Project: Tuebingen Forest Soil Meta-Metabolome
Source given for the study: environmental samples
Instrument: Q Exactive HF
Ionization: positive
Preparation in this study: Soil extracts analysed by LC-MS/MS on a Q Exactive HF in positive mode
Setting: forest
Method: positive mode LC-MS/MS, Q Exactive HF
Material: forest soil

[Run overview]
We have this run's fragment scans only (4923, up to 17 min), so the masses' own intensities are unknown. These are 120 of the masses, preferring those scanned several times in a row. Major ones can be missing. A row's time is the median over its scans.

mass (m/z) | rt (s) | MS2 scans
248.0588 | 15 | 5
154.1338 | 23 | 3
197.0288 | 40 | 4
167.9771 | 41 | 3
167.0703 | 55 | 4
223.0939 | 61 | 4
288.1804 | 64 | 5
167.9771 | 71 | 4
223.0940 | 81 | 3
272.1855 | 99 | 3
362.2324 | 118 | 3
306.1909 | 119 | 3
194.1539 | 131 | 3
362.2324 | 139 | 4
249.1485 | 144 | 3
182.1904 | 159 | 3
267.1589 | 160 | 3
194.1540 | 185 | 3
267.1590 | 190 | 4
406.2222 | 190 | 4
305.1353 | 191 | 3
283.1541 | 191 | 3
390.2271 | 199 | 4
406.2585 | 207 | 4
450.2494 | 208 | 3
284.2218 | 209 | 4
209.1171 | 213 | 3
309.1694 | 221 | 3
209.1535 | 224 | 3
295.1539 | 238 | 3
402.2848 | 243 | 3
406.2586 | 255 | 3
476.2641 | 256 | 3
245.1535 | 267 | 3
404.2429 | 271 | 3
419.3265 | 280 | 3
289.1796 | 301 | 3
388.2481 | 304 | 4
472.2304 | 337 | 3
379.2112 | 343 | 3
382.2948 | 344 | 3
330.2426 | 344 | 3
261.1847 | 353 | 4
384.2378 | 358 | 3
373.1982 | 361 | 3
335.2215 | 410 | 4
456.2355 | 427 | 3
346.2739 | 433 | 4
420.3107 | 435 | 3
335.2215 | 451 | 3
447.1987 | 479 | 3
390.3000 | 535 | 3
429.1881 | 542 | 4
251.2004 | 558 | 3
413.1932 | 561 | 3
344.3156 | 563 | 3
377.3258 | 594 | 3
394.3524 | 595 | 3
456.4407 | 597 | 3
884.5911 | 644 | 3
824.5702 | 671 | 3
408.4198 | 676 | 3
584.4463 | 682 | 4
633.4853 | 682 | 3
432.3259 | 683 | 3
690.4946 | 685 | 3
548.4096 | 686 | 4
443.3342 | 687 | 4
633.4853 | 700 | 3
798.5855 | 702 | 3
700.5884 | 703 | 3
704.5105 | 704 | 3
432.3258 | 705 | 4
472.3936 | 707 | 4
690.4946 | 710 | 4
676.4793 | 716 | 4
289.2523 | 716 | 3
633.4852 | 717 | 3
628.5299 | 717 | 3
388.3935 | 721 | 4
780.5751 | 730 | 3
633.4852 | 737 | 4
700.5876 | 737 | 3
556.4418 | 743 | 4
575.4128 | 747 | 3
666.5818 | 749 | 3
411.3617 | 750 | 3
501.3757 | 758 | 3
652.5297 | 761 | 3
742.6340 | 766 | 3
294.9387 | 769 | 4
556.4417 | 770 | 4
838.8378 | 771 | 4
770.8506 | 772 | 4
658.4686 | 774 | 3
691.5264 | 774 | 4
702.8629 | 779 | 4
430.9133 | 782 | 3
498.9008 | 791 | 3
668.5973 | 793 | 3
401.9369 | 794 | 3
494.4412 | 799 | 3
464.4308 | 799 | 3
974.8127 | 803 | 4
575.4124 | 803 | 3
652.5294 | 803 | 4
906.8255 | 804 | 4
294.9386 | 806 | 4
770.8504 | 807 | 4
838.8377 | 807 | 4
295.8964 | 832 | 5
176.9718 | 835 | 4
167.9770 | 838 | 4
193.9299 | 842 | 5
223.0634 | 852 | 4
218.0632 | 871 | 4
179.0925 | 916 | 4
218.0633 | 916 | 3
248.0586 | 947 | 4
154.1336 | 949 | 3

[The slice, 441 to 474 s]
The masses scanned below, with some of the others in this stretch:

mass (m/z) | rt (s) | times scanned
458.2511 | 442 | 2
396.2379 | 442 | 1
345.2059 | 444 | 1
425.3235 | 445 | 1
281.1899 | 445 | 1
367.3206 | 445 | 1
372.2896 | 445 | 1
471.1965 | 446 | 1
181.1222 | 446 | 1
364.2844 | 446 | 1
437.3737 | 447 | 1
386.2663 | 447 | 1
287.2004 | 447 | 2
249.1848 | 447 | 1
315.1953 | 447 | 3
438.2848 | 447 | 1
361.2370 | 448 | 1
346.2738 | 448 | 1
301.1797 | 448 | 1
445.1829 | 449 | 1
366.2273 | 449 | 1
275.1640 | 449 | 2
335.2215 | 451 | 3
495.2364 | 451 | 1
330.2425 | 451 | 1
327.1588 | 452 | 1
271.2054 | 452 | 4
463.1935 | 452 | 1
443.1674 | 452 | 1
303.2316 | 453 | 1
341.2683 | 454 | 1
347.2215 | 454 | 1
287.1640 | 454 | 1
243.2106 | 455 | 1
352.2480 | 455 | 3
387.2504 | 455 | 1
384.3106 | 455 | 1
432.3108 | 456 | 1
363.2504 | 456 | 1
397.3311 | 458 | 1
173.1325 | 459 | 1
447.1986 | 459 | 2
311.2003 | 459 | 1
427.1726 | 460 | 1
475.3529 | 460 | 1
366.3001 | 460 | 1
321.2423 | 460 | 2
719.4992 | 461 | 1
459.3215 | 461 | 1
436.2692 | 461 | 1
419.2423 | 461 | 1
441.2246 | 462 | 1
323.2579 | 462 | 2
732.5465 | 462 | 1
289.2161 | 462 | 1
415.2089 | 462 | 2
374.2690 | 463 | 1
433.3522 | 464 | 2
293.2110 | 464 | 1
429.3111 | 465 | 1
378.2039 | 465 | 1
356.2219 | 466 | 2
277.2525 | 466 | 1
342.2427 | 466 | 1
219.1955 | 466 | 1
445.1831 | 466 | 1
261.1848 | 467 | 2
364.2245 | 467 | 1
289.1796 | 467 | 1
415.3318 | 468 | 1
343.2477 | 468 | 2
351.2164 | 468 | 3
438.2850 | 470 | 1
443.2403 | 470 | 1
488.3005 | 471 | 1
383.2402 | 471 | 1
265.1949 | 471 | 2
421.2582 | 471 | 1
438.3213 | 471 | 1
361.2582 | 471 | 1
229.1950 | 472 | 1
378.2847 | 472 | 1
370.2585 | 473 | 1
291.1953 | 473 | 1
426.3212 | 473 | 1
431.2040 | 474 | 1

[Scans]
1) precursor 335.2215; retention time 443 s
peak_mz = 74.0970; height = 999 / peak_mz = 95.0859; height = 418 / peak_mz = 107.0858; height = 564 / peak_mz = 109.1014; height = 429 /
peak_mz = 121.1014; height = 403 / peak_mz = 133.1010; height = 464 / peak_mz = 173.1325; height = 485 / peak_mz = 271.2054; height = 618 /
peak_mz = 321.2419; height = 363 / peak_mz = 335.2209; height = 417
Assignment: Likely formula C20H30O4 ([M+H]+, ion C20H31O4+). A better scan would help confirm this.
Peaks: m/z 95.0859 C7H11+; m/z 107.0858 C8H11+; m/z 109.1014 C8H13+; m/z 271.2054 C19H27O+ loss of CH2O2 + H2O; m/z 335.2209 C20H31O4+ (precursor)

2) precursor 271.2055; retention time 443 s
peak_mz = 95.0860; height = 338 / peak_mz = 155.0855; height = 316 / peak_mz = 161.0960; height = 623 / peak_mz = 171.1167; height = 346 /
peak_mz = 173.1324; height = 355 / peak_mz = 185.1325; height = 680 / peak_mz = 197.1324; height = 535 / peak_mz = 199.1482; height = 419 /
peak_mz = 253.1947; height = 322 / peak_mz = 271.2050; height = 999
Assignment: Ion formula C19H27O+; adduct and structure open.
Peaks: m/z 95.0860 C7H11+; m/z 155.0855 C12H11+; m/z 161.0960 C11H13O+; m/z 185.1325 C14H17+ loss of C5H10O; m/z 197.1324 C15H17+ loss of C4H10O; m/z 199.1482 C15H19+ loss of C4H8O; m/z 253.1947 C19H25+ loss of H2O; m/z 271.2050 C19H27O+ (precursor)

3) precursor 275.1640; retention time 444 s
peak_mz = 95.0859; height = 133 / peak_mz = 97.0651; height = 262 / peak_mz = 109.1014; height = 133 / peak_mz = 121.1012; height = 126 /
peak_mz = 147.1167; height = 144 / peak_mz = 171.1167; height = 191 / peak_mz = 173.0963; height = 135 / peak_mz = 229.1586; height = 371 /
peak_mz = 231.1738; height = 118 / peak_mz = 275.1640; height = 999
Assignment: Ion formula C17H23O3+; adduct and structure open.
Peaks: m/z 95.0859 C7H11+; m/z 97.0651 C6H9O+; m/z 109.1014 C8H13+; m/z 173.0963 C12H13O+; m/z 229.1586 C16H21O+ loss of CH2O2; m/z 231.1738 C16H23O+ loss of CO2; m/z 275.1640 C17H23O3+ (precursor)

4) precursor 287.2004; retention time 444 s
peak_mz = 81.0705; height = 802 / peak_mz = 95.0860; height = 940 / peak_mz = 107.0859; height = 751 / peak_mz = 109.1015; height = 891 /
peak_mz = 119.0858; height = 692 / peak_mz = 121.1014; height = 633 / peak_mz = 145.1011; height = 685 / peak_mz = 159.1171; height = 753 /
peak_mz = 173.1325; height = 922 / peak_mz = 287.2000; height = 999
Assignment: Ion formula C19H27O2+; adduct and structure open.
Peaks: m/z 81.0705 C6H9+; m/z 95.0860 C7H11+; m/z 107.0859 C8H11+; m/z 109.1015 C8H13+; m/z 119.0858 C9H11+; m/z 287.2000 C19H27O2+ (precursor)

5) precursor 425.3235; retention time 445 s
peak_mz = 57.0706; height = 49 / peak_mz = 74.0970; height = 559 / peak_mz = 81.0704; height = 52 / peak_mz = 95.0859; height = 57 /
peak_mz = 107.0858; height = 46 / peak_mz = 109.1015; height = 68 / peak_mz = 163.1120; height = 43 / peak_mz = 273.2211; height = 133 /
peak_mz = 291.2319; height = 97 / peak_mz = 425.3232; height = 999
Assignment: Ion formula C23H46NaO5+; adduct and structure open. Another ion of the same compound would help confirm this.

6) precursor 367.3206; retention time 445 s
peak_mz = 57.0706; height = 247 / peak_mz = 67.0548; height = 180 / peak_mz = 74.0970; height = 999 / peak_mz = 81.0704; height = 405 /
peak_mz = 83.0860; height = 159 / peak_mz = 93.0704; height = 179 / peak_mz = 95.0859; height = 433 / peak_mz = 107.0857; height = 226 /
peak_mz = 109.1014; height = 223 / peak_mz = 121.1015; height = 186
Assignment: Ion formula C23H43O3+; adduct and structure open.
Peaks: m/z 57.0706 C4H9+; m/z 67.0548 C5H7+; m/z 81.0704 C6H9+; m/z 83.0860 C6H11+; m/z 93.0704 C7H9+; m/z 95.0859 C7H11+; m/z 107.0857 C8H11+; m/z 109.1014 C8H13+

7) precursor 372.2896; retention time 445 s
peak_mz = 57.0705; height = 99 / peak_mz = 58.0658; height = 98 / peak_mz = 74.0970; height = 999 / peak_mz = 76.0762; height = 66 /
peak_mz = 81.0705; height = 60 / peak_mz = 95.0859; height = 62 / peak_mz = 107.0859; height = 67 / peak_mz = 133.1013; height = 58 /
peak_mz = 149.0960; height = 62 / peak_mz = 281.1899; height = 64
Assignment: Ion formula C24H38NO2+; adduct and structure open.
Peaks: m/z 57.0705 C4H9+; m/z 58.0658 C3H8N+; m/z 74.0970 C4H12N+; m/z 76.0762 C3H10NO+; m/z 81.0705 C6H9+; m/z 95.0859 C7H11+; m/z 107.0859 C8H11+; m/z 149.0960 C10H13O+

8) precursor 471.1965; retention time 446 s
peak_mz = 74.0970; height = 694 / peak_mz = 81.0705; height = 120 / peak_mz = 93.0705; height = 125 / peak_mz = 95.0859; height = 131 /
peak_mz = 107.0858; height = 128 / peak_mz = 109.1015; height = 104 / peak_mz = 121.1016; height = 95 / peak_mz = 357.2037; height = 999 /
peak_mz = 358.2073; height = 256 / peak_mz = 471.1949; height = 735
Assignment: Small ions: 109.1015 C8H13+, 107.0858 C8H11+, 95.0859 C7H11+, 93.0705 C7H9+.

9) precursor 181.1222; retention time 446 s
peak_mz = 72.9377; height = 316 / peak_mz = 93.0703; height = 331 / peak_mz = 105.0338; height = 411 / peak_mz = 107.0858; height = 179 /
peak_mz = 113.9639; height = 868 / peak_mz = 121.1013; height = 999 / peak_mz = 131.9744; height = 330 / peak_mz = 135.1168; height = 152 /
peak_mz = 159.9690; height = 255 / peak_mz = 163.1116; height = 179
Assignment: Likely formula C11H16O2 ([M+H]+, ion C11H17O2+). Some main peaks are unassigned, so the spectrum may be mixed.

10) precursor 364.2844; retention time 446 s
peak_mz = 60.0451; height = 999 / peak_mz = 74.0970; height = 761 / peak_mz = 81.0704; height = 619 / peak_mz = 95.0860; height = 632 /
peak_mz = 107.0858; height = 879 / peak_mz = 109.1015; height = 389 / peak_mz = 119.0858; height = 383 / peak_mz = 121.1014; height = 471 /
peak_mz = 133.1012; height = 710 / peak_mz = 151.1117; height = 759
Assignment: Ion formula C22H38NO3+; adduct and structure open.
Peaks: m/z 60.0451 C2H6NO+; m/z 74.0970 C4H12N+; m/z 81.0704 C6H9+; m/z 95.0860 C7H11+; m/z 107.0858 C8H11+; m/z 109.1015 C8H13+; m/z 119.0858 C9H11+; m/z 151.1117 C10H15O+

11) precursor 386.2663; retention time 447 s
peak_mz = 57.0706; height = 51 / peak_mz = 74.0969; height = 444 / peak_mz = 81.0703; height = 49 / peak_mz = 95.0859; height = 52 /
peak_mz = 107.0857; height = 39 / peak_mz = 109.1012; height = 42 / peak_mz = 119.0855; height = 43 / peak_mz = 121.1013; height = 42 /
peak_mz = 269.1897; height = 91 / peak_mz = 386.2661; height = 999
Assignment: Ion formula C22H37NNaO3+; adduct and structure open. Another ion of the same compound would help confirm this.
Peaks: m/z 57.0706 C4H9+; m/z 74.0969 C4H12N+; m/z 81.0703 C6H9+; m/z 95.0859 C7H11+; m/z 107.0857 C8H11+; m/z 109.1012 C8H13+; m/z 119.0855 C9H11+; m/z 269.1897 C19H25O+; m/z 386.2661 C22H37NNaO3+ (precursor)

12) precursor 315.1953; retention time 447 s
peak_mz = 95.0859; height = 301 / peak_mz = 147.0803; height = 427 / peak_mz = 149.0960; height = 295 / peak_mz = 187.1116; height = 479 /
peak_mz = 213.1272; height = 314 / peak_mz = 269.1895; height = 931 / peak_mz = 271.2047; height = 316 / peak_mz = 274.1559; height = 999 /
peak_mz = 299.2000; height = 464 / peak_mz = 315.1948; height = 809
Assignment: Likely formula C20H26O3 ([M+H]+, ion C20H27O3+).
Peaks: m/z 95.0859 C7H11+; m/z 149.0960 C10H13O+; m/z 187.1116 C13H15O+; m/z 213.1272 C15H17O+; m/z 269.1895 C19H25O+ loss of CH2O2; m/z 274.1559 C17H22O3+•; m/z 315.1948 C20H27O3+ (precursor)

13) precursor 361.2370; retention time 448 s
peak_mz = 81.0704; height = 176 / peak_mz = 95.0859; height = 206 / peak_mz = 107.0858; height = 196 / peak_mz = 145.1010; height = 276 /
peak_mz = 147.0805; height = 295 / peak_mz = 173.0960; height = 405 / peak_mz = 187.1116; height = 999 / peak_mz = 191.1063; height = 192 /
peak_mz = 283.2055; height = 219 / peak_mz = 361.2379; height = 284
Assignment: Likely formula C22H32O4 ([M+H]+, ion C22H33O4+).
Peaks: m/z 81.0704 C6H9+; m/z 95.0859 C7H11+; m/z 107.0858 C8H11+; m/z 173.0960 C12H13O+; m/z 187.1116 C13H15O+; m/z 191.1063 C12H15O2+; m/z 283.2055 C20H27O+ loss of C2H6O3; m/z 361.2379 C22H33O4+ (precursor)

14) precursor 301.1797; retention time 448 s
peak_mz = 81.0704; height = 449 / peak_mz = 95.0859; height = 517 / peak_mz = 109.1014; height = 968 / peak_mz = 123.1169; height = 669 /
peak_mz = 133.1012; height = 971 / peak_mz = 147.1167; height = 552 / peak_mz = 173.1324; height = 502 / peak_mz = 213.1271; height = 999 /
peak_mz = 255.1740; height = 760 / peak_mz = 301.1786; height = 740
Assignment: Ion formula C19H25O3+; adduct and structure open.
Peaks: m/z 81.0704 C6H9+; m/z 95.0859 C7H11+; m/z 109.1014 C8H13+; m/z 213.1271 C15H17O+ loss of C4H8O2; m/z 255.1740 C18H23O+ loss of CH2O2; m/z 301.1786 C19H25O3+ (precursor)

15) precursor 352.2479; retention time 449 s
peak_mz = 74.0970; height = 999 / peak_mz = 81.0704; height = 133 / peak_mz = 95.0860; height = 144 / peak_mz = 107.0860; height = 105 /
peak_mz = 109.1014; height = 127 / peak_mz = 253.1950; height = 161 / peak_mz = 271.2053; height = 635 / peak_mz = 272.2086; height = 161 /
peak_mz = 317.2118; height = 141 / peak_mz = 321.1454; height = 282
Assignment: Ion formula C20H34NO4+; adduct and structure open.
Peaks: m/z 81.0704 C6H9+; m/z 95.0860 C7H11+; m/z 107.0860 C8H11+; m/z 109.1014 C8H13+; m/z 253.1950 C19H25+; m/z 271.2053 C19H27O+; m/z 317.2118 C20H29O3+ loss of H2O + NH3

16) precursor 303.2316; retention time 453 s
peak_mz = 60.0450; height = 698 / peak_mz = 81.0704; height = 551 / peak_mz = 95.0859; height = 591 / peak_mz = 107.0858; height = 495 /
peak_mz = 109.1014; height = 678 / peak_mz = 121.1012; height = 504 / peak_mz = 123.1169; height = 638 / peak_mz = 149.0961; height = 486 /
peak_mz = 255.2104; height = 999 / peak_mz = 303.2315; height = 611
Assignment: Ion formula C20H31O2+; adduct and structure open.
Peaks: m/z 81.0704 C6H9+; m/z 95.0859 C7H11+; m/z 107.0858 C8H11+; m/z 109.1014 C8H13+; m/z 149.0961 C10H13O+; m/z 255.2104 C19H27+ loss of CH4O2; m/z 303.2315 C20H31O2+ (precursor)

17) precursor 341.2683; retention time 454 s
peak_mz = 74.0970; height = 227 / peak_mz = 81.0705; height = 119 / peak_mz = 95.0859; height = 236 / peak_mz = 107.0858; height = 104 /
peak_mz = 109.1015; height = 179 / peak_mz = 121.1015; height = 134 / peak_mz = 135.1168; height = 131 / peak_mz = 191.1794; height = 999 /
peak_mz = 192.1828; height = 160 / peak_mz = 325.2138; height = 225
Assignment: Likely formula C20H36O4 ([M+H]+, ion C20H37O4+).
Peaks: m/z 81.0705 C6H9+; m/z 95.0859 C7H11+; m/z 107.0858 C8H11+; m/z 109.1015 C8H13+; m/z 191.1794 C14H23+

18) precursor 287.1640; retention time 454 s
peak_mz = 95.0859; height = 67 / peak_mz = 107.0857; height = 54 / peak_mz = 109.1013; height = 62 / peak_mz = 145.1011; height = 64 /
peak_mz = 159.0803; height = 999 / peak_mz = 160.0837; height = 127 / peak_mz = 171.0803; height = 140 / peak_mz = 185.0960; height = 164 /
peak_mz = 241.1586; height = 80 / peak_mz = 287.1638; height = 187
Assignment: Level 3: related to the [M+H]+ ion of 1,4a-dimethyl-9-oxo-7-propan-2-yl-3,4,10,10a-tetrahydro-2H-phenanthrene-1-carboxylic acid, CC(C)c1ccc2c(c1)C(=O)CC1C(C)(C(=O)O)CCCC21C, with -C2H4 (-28.0313 Da). 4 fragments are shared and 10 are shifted. Ion C18H23O3+, neutral C18H22O3. The link is tentative.
Peaks: m/z 107.0857 C8H11+; m/z 159.0803 C11H11O+; m/z 171.0803 C12H11O+; m/z 185.0960 C13H13O+; m/z 241.1586 C17H21O+ loss of CH2O2; m/z 287.1638 C18H23O3+ (precursor)

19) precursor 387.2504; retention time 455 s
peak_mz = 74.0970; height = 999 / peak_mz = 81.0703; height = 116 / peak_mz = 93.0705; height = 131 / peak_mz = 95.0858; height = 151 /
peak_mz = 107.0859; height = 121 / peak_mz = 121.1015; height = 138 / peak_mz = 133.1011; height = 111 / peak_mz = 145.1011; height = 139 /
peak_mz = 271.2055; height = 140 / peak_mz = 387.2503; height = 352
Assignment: Likely formula C22H36O4 ([M+Na]+, ion C22H36NaO4+).
Peaks: m/z 81.0703 C6H9+; m/z 93.0705 C7H9+; m/z 95.0858 C7H11+; m/z 107.0859 C8H11+; m/z 271.2055 C19H27O+; m/z 387.2503 C22H36NaO4+ (precursor)

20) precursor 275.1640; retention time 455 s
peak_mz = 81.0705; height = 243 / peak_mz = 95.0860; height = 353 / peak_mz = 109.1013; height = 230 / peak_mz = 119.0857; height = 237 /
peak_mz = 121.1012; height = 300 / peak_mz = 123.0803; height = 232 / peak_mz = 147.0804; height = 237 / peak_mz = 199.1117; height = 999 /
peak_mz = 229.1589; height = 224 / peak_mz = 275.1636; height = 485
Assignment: Tentatively Podocarpic acid, CC1(C(=O)O)CCCC2(C)c3cc(O)ccc3CCC12 (C17H22O3, [M+H]+).
Chance of each structure for C17H22O3 [M+H]+: Podocarpic acid, CC1(C(=O)O)CCCC2(C)c3cc(O)ccc3CCC12, p=0.65; C=C1CCCC2(C)Cc3occ(C)c3C(OC(C)=O)C12, p=0.06; 13-Hydroxy-8,11,13-podocarpatrien-18-oic acid, CC1(C(=O)O)CCCC2(C)c3ccc(O)cc3CCC12, p=0.06; none of these, p=0.23
Peaks: m/z 81.0705 C6H9+; m/z 95.0860 C7H11+; m/z 109.1013 C8H13+; m/z 119.0857 C9H11+; m/z 123.0803 C8H11O+; m/z 199.1117 C14H15O+ loss of C3H8O2; m/z 229.1589 C16H21O+ loss of CH2O2; m/z 275.1636 C17H23O3+ (precursor)

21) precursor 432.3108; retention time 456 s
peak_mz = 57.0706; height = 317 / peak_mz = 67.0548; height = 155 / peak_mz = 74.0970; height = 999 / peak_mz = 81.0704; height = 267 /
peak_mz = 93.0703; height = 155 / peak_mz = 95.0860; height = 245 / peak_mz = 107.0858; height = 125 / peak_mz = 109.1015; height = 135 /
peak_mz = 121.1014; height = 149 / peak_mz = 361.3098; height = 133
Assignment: Ion formula C26H42NO4+; adduct and structure open.
Peaks: m/z 57.0706 C4H9+; m/z 67.0548 C5H7+; m/z 81.0704 C6H9+; m/z 93.0703 C7H9+; m/z 95.0860 C7H11+; m/z 107.0858 C8H11+; m/z 109.1015 C8H13+; m/z 361.3098 C24H41O2+ loss of C2HNO2

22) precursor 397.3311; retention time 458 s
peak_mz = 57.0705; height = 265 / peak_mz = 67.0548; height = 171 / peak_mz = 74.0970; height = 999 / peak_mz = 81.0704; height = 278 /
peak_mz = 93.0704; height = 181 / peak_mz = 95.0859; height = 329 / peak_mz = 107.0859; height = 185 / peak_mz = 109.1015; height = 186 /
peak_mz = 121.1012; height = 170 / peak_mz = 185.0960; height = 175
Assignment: Tentative composition C24H45O4+.
Peaks: m/z 57.0705 C4H9+; m/z 67.0548 C5H7+; m/z 81.0704 C6H9+; m/z 93.0704 C7H9+; m/z 95.0859 C7H11+; m/z 107.0859 C8H11+; m/z 109.1015 C8H13+

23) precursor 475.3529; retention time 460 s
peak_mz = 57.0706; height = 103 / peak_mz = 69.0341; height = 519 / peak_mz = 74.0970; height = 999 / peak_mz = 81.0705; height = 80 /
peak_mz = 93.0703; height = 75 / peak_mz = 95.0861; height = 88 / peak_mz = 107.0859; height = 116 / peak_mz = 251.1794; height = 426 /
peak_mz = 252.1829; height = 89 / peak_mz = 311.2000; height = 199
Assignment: Small ions: 107.0859 C8H11+, 95.0861 C7H11+, 93.0703 C7H9+.

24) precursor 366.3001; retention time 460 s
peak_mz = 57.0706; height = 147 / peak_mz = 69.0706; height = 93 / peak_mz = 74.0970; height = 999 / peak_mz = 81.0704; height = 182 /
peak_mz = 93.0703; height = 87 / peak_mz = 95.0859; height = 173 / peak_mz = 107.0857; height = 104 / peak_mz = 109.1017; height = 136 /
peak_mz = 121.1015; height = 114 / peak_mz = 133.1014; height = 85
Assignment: Tentative composition C22H40NO3+. Another ion of the same compound would help confirm this.
Peaks: m/z 57.0706 C4H9+; m/z 69.0706 C5H9+; m/z 74.0970 C4H12N+; m/z 81.0704 C6H9+; m/z 93.0703 C7H9+; m/z 95.0859 C7H11+; m/z 107.0857 C8H11+; m/z 109.1017 C8H13+

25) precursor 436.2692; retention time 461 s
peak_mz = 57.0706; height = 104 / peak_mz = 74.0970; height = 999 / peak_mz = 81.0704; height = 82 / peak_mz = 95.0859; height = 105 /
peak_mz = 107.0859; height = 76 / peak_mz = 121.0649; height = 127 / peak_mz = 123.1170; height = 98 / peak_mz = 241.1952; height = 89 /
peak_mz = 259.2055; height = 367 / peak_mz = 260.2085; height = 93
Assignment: Tentative composition C24H38NO6+.
Peaks: m/z 57.0706 C4H9+; m/z 81.0704 C6H9+; m/z 95.0859 C7H11+; m/z 107.0859 C8H11+; m/z 121.0649 C8H9O+; m/z 241.1952 C18H25+; m/z 259.2055 C18H27O+

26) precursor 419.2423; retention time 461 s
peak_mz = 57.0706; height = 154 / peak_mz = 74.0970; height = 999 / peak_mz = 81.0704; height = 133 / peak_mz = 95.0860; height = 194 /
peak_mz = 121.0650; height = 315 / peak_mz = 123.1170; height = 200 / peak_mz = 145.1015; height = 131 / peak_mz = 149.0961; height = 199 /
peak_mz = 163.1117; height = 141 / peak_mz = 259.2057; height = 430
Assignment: Tentative composition C24H35O6+. Another ion of the same compound would help confirm this.
Peaks: m/z 57.0706 C4H9+; m/z 81.0704 C6H9+; m/z 95.0860 C7H11+; m/z 121.0650 C8H9O+; m/z 149.0961 C10H13O+; m/z 163.1117 C11H15O+; m/z 259.2057 C18H27O+

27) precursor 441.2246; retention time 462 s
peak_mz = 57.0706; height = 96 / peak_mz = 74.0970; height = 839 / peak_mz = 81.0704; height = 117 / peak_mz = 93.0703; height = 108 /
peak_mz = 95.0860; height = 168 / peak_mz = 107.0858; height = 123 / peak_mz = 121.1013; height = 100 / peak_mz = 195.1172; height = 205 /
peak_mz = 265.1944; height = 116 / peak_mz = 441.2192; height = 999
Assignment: Losses from the precursor: C6H8O6 to 265.1944. Small ions: 107.0858 C8H11+, 95.0860 C7H11+, 93.0703 C7H9+, 81.0704 C6H9+.

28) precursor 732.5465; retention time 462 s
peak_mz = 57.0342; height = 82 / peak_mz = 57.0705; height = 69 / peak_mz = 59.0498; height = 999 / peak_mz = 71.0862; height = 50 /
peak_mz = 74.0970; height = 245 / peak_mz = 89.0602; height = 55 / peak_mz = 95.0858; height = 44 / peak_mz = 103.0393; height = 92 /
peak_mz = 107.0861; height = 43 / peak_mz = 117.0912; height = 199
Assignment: Tentative composition C36H78NO13+.
Peaks: m/z 57.0342 C3H5O+; m/z 57.0705 C4H9+; m/z 59.0498 C3H7O+; m/z 71.0862 C5H11+; m/z 89.0602 C4H9O2+; m/z 95.0858 C7H11+; m/z 103.0393 C4H7O3+; m/z 107.0861 C8H11+; m/z 117.0912 C6H13O2+

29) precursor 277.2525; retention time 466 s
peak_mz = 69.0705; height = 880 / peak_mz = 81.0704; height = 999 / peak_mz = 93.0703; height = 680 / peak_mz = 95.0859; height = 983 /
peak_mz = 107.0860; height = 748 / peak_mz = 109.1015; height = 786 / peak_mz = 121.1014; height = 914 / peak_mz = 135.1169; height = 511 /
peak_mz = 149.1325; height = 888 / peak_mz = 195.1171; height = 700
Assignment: Ion formula C19H33O+; adduct and structure open.
Chance of each structure: CCCCCC(O)C=CC=CCCCCCCCC(C)=O as [M+H-H2O]+ (in silico), p=0.12; 5alpha-Androstan-3beta-ol, CC12CCCC1C1CCC3CC(O)CCC3(C)C1CC2 as [M+H]+, p=0.03; none of these, p=0.85
Peaks: m/z 69.0705 C5H9+; m/z 81.0704 C6H9+; m/z 93.0703 C7H9+; m/z 95.0859 C7H11+; m/z 107.0860 C8H11+; m/z 109.1015 C8H13+; m/z 149.1325 C11H17+

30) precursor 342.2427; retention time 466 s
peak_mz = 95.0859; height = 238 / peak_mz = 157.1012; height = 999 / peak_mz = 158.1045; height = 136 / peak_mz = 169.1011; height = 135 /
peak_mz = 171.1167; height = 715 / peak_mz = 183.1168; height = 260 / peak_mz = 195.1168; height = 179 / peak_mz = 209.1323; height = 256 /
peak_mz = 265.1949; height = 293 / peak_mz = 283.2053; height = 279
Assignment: Ion formula C22H32NO2+; adduct and structure open.
Peaks: m/z 95.0859 C7H11+; m/z 169.1011 C13H13+; m/z 183.1168 C14H15+; m/z 195.1168 C15H15+; m/z 209.1323 C16H17+; m/z 265.1949 C20H25+ loss of C2H7NO2; m/z 283.2053 C20H27O+ loss of C2H5NO

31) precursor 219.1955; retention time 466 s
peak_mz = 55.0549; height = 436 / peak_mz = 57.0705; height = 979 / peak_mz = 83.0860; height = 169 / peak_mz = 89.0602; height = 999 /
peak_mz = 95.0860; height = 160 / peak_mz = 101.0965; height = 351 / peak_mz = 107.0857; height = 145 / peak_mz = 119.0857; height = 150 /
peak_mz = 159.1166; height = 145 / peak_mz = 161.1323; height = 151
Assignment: Likely formula C12H26O3 ([M+H]+, ion C12H27O3+).
Chance of each structure for C12H26O3 [M+H]+: 1-[2-(2-butoxyethoxy)ethoxy]butane, CCCCOCCOCCOCCCC, p=0.48; none of these, p=0.52
Peaks: m/z 55.0549 C4H7+; m/z 57.0705 C4H9+; m/z 83.0860 C6H11+; m/z 95.0860 C7H11+; m/z 101.0965 C6H13O+; m/z 107.0857 C8H11+

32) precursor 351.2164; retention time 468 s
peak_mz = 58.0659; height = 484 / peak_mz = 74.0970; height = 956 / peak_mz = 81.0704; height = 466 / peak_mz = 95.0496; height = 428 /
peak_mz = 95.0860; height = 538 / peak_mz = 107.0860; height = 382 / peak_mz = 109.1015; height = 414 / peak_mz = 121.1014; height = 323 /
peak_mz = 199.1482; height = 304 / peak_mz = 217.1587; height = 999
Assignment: Likely formula C20H30O5 ([M+H]+, ion C20H31O5+).
Peaks: m/z 81.0704 C6H9+; m/z 95.0496 C6H7O+; m/z 95.0860 C7H11+; m/z 107.0860 C8H11+; m/z 109.1015 C8H13+; m/z 199.1482 C15H19+; m/z 217.1587 C15H21O+

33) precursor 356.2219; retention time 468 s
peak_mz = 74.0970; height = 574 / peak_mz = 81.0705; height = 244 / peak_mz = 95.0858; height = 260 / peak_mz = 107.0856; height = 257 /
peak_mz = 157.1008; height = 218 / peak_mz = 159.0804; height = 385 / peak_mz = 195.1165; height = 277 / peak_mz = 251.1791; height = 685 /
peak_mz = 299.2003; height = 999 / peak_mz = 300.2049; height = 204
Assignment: Tentative composition C22H30NO3+.
Peaks: m/z 74.0970 C4H12N+; m/z 81.0705 C6H9+; m/z 95.0858 C7H11+; m/z 107.0856 C8H11+; m/z 159.0804 C11H11O+; m/z 195.1165 C15H15+; m/z 251.1791 C19H23+; m/z 299.2003 C20H27O2+ loss of C2H3NO

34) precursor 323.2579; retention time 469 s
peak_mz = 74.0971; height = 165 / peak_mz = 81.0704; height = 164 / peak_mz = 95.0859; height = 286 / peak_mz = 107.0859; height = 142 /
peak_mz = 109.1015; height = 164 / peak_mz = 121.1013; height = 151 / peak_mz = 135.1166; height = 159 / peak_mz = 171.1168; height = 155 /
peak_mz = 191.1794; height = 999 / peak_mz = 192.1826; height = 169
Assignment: Likely formula C20H34O3 ([M+H]+, ion C20H35O3+).
Peaks: m/z 81.0704 C6H9+; m/z 95.0859 C7H11+; m/z 107.0859 C8H11+; m/z 109.1015 C8H13+; m/z 191.1794 C14H23+

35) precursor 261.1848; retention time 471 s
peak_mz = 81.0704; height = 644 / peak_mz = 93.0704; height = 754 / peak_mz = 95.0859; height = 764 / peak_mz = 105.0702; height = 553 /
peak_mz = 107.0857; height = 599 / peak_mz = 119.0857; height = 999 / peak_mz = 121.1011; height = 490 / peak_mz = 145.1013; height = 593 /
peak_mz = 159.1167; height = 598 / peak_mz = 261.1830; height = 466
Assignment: Ion formula C17H25O2+; adduct and structure open.
Peaks: m/z 81.0704 C6H9+; m/z 93.0704 C7H9+; m/z 95.0859 C7H11+; m/z 105.0702 C8H9+; m/z 107.0857 C8H11+; m/z 119.0857 C9H11+; m/z 261.1830 C17H25O2+ (precursor)

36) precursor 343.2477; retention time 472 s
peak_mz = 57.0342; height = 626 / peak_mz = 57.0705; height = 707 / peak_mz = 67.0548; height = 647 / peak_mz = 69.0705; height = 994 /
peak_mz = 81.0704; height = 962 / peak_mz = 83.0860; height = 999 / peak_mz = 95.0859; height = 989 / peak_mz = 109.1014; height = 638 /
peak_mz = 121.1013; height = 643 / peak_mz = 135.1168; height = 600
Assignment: Likely formula C19H34O5 ([M+H]+, ion C19H35O5+).
Peaks: m/z 57.0342 C3H5O+; m/z 57.0705 C4H9+; m/z 67.0548 C5H7+; m/z 69.0705 C5H9+; m/z 81.0704 C6H9+; m/z 83.0860 C6H11+; m/z 95.0859 C7H11+; m/z 109.1014 C8H13+

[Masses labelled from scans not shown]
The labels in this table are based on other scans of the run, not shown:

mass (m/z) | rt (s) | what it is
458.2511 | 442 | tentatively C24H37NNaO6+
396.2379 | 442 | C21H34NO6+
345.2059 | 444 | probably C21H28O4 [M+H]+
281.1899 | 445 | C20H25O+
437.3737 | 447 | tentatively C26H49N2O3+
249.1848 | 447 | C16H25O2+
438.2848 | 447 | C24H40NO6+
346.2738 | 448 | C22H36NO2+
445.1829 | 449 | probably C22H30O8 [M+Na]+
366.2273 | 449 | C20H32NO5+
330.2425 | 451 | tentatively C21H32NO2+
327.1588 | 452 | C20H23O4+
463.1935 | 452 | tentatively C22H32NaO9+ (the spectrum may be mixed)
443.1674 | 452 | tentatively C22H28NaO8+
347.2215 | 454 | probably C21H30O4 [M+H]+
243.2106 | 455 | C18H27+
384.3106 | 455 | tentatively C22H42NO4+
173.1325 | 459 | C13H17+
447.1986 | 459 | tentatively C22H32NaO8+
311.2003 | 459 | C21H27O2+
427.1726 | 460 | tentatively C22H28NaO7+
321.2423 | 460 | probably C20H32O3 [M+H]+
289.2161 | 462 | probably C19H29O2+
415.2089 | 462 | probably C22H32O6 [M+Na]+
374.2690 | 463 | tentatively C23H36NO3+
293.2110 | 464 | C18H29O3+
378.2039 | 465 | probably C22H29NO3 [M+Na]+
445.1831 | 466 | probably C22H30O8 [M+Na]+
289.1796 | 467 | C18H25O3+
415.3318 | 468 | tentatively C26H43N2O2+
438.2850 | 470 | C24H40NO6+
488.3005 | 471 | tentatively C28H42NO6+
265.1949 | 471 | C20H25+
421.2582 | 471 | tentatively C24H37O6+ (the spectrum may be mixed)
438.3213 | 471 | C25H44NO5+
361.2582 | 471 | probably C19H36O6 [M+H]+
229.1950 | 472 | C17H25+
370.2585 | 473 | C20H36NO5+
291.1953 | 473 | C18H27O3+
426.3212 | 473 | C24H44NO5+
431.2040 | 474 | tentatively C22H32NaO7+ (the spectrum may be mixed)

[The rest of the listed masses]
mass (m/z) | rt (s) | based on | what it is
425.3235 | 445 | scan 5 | probably C23H46NaO5+
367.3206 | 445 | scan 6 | C23H43O3+
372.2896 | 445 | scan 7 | C24H38NO2+
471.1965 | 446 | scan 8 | unknown
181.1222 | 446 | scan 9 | probably C11H16O2 [M+H]+ (the spectrum may be mixed)
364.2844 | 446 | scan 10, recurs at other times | C22H38NO3+ (perhaps background, or a peak's tail)
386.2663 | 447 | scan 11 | probably C22H37NNaO3+
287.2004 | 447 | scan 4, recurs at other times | C19H27O2+ (perhaps background, or a peak's tail)
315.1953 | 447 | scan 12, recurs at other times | probably C20H26O3 [M+H]+ (perhaps background, or a peak's tail)
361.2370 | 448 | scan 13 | probably C22H32O4 [M+H]+
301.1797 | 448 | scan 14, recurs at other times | C19H25O3+ (perhaps background, or a peak's tail)
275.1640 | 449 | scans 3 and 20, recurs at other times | tentatively Podocarpic acid, C17H22O3 [M+H]+ (perhaps background, or a peak's tail)
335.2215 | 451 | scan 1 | probably C20H30O4 [M+H]+
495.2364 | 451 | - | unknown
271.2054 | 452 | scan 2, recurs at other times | C19H27O+ (perhaps background, or a peak's tail)
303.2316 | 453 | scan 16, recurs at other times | C20H31O2+ (perhaps background, or a peak's tail)
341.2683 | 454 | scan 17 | probably C20H36O4 [M+H]+
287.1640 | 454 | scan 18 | probably C18H22O3 [M+H]+
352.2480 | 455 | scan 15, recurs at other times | C20H34NO4+ (perhaps background, or a peak's tail)
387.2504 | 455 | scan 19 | probably C22H36O4 [M+Na]+
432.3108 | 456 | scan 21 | C26H42NO4+
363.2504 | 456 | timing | probably [M+Na]+ of the molecule that gives 341.2683 (C20H36O4)
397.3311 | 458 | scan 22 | tentatively C24H45O4+
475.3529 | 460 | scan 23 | unknown
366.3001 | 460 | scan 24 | tentatively C22H40NO3+
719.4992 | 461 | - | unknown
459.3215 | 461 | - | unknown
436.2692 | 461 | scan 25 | tentatively C24H38NO6+
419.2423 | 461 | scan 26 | tentatively C24H35O6+
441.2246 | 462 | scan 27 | unknown
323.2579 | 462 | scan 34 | probably C20H34O3 [M+H]+
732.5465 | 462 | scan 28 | tentatively C36H78NO13+
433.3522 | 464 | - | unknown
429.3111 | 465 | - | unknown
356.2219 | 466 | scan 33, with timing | probably [M+H]+ of the molecule that gives 378.2039 (C22H29NO3)
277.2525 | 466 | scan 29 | C19H33O+
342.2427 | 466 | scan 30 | C22H32NO2+
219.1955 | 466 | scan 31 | probably C12H26O3 [M+H]+
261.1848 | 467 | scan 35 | C17H25O2+
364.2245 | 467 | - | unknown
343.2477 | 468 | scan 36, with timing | probably [M+H-H2O]+ of the molecule that gives 361.2582 (C19H36O6)
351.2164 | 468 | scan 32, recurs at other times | probably C20H30O5 [M+H]+ (perhaps background, or a peak's tail)
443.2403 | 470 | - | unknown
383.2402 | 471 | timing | probably [M+Na]+ of the molecule that gives 361.2582 (C19H36O6)
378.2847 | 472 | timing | probably [M+NH4]+ of the molecule that gives 361.2582 (C19H36O6)

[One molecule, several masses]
- At 454 s, 2 masses probably come from one molecule, C20H36O4: 341.2683 [M+H]+ and 363.2504 [M+Na]+.
- At 465 s, 2 masses probably come from one molecule, C22H29NO3: 378.2039 [M+Na]+ and 356.2219 [M+H]+.
- At 471 s, 4 masses probably come from one molecule, C19H36O6: 361.2582 [M+H]+, 383.2402 [M+Na]+, 378.2847 [M+NH4]+ and 343.2477 [M+H-H2O]+.